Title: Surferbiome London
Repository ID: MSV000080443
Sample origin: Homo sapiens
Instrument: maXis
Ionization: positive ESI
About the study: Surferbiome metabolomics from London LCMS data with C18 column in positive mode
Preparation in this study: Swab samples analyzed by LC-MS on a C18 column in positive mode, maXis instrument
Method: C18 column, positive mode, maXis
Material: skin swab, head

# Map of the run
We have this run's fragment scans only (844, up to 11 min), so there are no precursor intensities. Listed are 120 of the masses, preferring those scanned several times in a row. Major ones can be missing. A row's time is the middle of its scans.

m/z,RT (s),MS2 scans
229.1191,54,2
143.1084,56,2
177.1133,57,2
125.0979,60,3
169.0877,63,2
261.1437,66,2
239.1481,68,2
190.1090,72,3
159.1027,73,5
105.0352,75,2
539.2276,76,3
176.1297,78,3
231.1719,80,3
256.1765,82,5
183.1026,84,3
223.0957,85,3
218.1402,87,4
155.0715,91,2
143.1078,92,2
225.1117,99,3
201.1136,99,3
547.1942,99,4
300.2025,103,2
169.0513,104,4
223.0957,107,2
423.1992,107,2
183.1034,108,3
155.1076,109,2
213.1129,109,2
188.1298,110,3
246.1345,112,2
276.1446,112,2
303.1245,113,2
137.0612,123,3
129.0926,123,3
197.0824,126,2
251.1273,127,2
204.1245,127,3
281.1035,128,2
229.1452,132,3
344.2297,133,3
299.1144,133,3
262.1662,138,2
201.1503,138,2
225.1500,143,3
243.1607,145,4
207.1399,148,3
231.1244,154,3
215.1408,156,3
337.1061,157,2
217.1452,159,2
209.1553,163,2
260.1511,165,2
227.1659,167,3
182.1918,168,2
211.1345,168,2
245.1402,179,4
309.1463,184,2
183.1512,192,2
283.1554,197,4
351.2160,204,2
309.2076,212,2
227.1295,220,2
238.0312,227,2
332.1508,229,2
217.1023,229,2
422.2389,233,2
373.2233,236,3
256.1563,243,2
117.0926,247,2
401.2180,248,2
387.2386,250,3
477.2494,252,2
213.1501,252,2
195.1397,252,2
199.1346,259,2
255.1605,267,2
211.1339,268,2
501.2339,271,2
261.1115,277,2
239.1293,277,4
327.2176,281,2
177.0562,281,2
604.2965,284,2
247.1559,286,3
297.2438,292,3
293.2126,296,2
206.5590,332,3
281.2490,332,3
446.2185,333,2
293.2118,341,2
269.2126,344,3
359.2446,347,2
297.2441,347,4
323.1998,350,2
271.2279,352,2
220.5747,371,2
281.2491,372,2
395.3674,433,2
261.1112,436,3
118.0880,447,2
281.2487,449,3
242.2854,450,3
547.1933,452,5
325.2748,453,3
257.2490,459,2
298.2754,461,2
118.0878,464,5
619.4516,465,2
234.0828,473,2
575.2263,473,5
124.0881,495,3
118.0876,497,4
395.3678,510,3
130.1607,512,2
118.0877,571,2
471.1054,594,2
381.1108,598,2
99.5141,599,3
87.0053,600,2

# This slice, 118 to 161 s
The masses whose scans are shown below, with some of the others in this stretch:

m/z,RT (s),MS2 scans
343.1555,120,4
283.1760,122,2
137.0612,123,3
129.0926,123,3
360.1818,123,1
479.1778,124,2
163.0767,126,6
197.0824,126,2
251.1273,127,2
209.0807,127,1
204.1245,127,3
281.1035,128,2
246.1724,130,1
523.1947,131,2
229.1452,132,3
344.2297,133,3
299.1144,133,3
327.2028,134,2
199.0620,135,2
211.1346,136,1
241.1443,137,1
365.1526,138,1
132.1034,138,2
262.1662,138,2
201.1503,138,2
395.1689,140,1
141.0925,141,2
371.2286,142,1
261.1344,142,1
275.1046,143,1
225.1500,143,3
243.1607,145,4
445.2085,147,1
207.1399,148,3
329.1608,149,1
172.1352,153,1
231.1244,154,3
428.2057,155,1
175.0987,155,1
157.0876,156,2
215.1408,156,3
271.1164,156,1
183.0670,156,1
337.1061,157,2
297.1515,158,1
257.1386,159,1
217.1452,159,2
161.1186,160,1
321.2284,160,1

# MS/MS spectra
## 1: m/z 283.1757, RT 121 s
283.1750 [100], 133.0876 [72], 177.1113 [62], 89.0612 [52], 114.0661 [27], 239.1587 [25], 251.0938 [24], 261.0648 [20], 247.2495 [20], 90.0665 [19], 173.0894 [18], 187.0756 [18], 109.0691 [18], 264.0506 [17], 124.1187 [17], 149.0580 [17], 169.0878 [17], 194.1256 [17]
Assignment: Ion formula probably C12H27O7+. This scan alone may not settle the call. Much of the strong signal is not assigned to this ion.

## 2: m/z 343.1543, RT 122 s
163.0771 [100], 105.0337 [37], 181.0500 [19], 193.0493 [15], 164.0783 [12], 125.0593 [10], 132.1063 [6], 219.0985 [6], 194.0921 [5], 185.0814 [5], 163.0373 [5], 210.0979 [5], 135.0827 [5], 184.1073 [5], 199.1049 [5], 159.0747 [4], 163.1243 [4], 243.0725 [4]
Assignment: The ion is C20H23O5+. Much of the strong signal is not assigned to this ion.

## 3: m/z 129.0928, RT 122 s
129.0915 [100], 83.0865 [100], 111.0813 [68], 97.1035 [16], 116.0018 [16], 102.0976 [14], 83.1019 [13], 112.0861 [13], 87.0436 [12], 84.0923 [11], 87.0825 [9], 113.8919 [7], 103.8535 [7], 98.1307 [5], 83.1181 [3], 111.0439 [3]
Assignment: Losses from the precursor: H2O to 111.0813, CH2O2 to 83.0865. Formula: undetermined. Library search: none.

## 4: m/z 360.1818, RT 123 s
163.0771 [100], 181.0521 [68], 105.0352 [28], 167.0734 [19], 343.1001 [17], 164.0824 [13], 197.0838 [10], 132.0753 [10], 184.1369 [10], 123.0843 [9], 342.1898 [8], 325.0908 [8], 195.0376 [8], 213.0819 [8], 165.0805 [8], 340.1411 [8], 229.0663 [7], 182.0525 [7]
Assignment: Ion formula probably C20H26NO5+. Much of the strong signal is not assigned to this ion.

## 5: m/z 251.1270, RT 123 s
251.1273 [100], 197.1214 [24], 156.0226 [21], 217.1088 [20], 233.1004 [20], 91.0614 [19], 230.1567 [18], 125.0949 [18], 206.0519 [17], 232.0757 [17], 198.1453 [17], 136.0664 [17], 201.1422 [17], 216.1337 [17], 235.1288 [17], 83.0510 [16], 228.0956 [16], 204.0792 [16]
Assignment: Ion formula probably C14H19O4+. May be an in-source fragment. Much of the strong signal is not assigned to this ion.

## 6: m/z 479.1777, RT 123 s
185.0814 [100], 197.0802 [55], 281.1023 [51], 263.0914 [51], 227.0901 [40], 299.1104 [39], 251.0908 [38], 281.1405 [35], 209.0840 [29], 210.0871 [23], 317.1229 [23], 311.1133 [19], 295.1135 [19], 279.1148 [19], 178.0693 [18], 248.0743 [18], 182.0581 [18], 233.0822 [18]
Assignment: The ion is C20H31O13+.

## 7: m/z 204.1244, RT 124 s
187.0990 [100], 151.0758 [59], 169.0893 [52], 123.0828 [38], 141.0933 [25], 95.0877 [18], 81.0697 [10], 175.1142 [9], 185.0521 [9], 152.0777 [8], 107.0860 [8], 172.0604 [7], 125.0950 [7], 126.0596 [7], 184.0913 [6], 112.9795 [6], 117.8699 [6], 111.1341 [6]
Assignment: Ion formula probably C9H18NO4+. This scan alone may not settle the call.

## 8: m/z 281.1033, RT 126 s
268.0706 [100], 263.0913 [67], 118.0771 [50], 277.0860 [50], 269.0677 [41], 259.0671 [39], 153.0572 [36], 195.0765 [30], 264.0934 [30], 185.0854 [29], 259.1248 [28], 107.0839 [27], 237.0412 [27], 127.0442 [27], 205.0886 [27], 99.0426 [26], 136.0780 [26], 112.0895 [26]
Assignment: Losses from the precursor: H2O to 263.0913. Formula: undetermined. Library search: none.

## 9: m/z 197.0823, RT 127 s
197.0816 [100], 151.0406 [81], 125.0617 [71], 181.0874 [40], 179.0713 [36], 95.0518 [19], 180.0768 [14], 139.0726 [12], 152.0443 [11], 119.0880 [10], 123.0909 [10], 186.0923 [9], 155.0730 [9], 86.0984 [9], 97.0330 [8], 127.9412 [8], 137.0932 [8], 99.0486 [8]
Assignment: Losses from the precursor: H2O to 179.0713, C2H6O to 151.0406. Low-mass fragments fit 123.0909 C7H11N2+. Formula: undetermined. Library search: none.

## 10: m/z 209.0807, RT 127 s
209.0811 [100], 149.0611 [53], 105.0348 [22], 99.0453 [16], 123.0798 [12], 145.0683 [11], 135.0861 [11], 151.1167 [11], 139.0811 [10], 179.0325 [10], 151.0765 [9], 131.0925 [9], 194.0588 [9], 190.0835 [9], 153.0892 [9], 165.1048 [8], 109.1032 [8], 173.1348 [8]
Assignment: Ion formula probably C11H13O4+.

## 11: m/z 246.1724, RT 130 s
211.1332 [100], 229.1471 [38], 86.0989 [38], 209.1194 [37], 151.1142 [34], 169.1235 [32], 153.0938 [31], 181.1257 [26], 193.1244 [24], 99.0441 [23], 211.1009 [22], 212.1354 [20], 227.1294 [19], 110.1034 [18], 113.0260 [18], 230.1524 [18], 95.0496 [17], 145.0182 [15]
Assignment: Losses from the precursor: H2O + NH3 to 211.1332. Formula: undetermined. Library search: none.

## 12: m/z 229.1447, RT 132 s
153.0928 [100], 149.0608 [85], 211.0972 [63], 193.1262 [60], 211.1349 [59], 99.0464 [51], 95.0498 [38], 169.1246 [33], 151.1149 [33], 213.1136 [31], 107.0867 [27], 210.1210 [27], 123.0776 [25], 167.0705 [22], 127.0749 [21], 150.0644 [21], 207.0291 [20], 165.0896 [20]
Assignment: The ion is C12H21O4+. This scan alone may not settle the call. Much of the strong signal is not assigned to this ion.

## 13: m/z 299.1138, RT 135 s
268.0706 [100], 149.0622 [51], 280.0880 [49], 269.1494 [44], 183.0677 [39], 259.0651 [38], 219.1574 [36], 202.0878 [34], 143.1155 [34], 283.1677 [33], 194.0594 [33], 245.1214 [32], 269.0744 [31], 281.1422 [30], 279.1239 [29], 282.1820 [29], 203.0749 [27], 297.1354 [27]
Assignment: Ion formula probably C14H19O7+. This spectrum alone may not be enough to confirm it. Much of the strong signal is not assigned to this ion.

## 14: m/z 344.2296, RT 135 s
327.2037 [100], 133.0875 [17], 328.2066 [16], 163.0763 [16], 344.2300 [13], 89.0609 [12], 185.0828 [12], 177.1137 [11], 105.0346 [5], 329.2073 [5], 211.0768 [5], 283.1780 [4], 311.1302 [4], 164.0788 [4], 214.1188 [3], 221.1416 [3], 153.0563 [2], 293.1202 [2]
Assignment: Ion formula probably C14H34NO8+. This scan alone may not settle the call.

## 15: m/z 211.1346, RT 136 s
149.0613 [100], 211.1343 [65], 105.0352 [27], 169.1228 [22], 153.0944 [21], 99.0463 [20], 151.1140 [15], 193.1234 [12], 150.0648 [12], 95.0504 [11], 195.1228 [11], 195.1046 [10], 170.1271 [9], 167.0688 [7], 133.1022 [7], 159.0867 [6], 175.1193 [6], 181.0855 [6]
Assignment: Losses from the precursor: H2O to 193.1234, C2H2O to 169.1228. Formula: undetermined. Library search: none.

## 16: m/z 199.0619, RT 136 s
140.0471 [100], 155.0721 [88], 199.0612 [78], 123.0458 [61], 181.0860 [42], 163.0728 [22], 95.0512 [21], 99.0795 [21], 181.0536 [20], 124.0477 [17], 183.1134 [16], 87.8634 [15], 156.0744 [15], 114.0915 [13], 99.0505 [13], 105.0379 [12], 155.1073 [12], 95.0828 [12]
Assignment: Losses from the precursor: CO2 to 155.0721. Formula: undetermined. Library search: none.

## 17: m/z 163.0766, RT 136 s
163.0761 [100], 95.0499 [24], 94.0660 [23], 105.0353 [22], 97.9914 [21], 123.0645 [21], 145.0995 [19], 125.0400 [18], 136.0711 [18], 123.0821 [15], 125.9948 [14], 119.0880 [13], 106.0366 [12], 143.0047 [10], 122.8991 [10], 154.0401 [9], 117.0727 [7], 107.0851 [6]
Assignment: Ion formula probably C10H11O2+. This scan alone may not settle the call.

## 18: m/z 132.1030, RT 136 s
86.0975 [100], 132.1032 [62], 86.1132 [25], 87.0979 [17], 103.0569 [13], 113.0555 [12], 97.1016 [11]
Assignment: Losses from the precursor: CH2O2 to 86.0975. Formula: undetermined. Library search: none.

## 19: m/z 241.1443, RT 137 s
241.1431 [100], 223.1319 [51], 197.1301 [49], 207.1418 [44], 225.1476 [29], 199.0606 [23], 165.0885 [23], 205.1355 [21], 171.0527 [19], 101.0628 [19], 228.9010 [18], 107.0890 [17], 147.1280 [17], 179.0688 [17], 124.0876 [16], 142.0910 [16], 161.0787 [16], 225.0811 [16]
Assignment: Ion formula probably C13H21O4+. Much of the strong signal is not assigned to this ion.

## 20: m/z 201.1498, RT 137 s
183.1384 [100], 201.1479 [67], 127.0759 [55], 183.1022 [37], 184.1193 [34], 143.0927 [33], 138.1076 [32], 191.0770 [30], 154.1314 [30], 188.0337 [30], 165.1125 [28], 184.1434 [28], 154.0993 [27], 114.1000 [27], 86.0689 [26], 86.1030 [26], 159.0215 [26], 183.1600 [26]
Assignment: Ion formula probably C11H21O3+. This scan alone may not settle the call. Much of the strong signal is not assigned to this ion.

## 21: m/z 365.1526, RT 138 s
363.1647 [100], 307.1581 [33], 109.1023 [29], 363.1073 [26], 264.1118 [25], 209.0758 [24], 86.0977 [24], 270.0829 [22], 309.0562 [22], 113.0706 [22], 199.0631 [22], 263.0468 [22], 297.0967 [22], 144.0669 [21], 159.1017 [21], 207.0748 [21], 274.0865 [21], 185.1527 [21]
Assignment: Losses from the precursor: C3H9NO2 to 274.0865. Low-mass fragments fit 159.1017 C8H15O3+, 113.0706 C5H9N2O+. Formula: undetermined. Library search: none.

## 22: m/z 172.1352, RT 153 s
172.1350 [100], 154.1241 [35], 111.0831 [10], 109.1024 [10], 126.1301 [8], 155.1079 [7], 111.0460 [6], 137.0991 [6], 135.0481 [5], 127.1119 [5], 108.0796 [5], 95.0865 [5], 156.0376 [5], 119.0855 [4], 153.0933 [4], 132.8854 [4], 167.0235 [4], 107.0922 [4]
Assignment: Losses from the precursor: NH3 to 155.1079, H2O to 154.1241, CH3NO to 127.1119, CH2O2 to 126.1301. Low-mass fragments fit 127.1119 C8H15O+. Formula: undetermined. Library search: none.

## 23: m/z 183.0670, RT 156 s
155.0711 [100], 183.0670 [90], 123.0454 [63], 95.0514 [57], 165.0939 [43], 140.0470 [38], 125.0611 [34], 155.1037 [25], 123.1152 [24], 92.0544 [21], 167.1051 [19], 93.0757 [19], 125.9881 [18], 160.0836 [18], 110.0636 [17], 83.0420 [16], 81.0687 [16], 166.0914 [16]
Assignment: Losses from the precursor: CO to 155.0711, C2H4O2 to 123.0454. Low-mass fragments fit 81.0687 C6H9+. Formula: undetermined. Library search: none.

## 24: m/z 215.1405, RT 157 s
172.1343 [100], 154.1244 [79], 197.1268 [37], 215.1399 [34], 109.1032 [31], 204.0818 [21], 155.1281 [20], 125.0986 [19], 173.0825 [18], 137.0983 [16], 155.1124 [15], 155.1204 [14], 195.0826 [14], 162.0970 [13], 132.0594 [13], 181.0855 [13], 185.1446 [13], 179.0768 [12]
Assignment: The ion is C10H19N2O3+. This scan alone may not settle the call. Much of the strong signal is not assigned to this ion.

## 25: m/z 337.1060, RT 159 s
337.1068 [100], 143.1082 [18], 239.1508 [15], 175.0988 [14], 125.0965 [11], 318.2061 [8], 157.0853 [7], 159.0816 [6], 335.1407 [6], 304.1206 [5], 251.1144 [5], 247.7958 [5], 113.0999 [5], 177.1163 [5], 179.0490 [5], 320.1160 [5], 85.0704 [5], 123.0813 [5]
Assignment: Low-mass fragments fit 125.0965 C8H13O+. Formula: undetermined. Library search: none.

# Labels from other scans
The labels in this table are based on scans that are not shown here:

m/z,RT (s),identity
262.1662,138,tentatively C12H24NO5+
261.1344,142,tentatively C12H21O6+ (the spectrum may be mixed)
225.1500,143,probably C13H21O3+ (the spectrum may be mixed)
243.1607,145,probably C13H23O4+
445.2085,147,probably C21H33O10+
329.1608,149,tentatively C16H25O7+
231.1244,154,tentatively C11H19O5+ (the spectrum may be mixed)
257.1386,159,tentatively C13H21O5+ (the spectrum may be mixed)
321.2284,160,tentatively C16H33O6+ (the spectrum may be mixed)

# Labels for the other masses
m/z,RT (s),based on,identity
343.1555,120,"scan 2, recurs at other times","probably C20H23O5+ (the spectrum may be mixed) (perhaps background, or a peak's tail)"
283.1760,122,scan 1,tentatively C12H27O7+ (the spectrum may be mixed)
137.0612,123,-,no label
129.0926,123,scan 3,no label
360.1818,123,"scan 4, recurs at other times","tentatively C20H26NO5+ (the spectrum may be mixed) (perhaps background, or a peak's tail)"
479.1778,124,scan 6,probably C20H31O13+
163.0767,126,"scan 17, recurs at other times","tentatively C10H11O2+ (perhaps background, or a peak's tail)"
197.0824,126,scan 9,no label
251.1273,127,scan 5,tentatively C14H19O4+ (the spectrum may be mixed)
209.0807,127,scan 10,tentatively C11H13O4+
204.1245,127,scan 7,tentatively C9H18NO4+
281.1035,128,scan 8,no label
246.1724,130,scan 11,no label
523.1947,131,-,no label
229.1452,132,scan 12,probably C12H21O4+ (the spectrum may be mixed)
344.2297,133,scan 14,tentatively C14H34NO8+
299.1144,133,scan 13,tentatively C14H19O7+ (the spectrum may be mixed)
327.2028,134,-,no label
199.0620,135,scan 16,no label
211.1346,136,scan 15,no label
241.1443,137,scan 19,tentatively C13H21O4+ (the spectrum may be mixed)
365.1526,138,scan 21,no label
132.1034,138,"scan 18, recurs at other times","no label (perhaps background, or a peak's tail)"
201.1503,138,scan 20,tentatively C11H21O3+ (the spectrum may be mixed)
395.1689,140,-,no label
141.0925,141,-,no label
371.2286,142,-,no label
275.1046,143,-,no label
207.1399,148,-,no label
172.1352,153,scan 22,no label
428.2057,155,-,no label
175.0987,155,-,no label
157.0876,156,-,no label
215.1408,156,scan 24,probably C10H19N2O3+ (the spectrum may be mixed)
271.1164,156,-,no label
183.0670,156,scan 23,no label
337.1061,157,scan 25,no label
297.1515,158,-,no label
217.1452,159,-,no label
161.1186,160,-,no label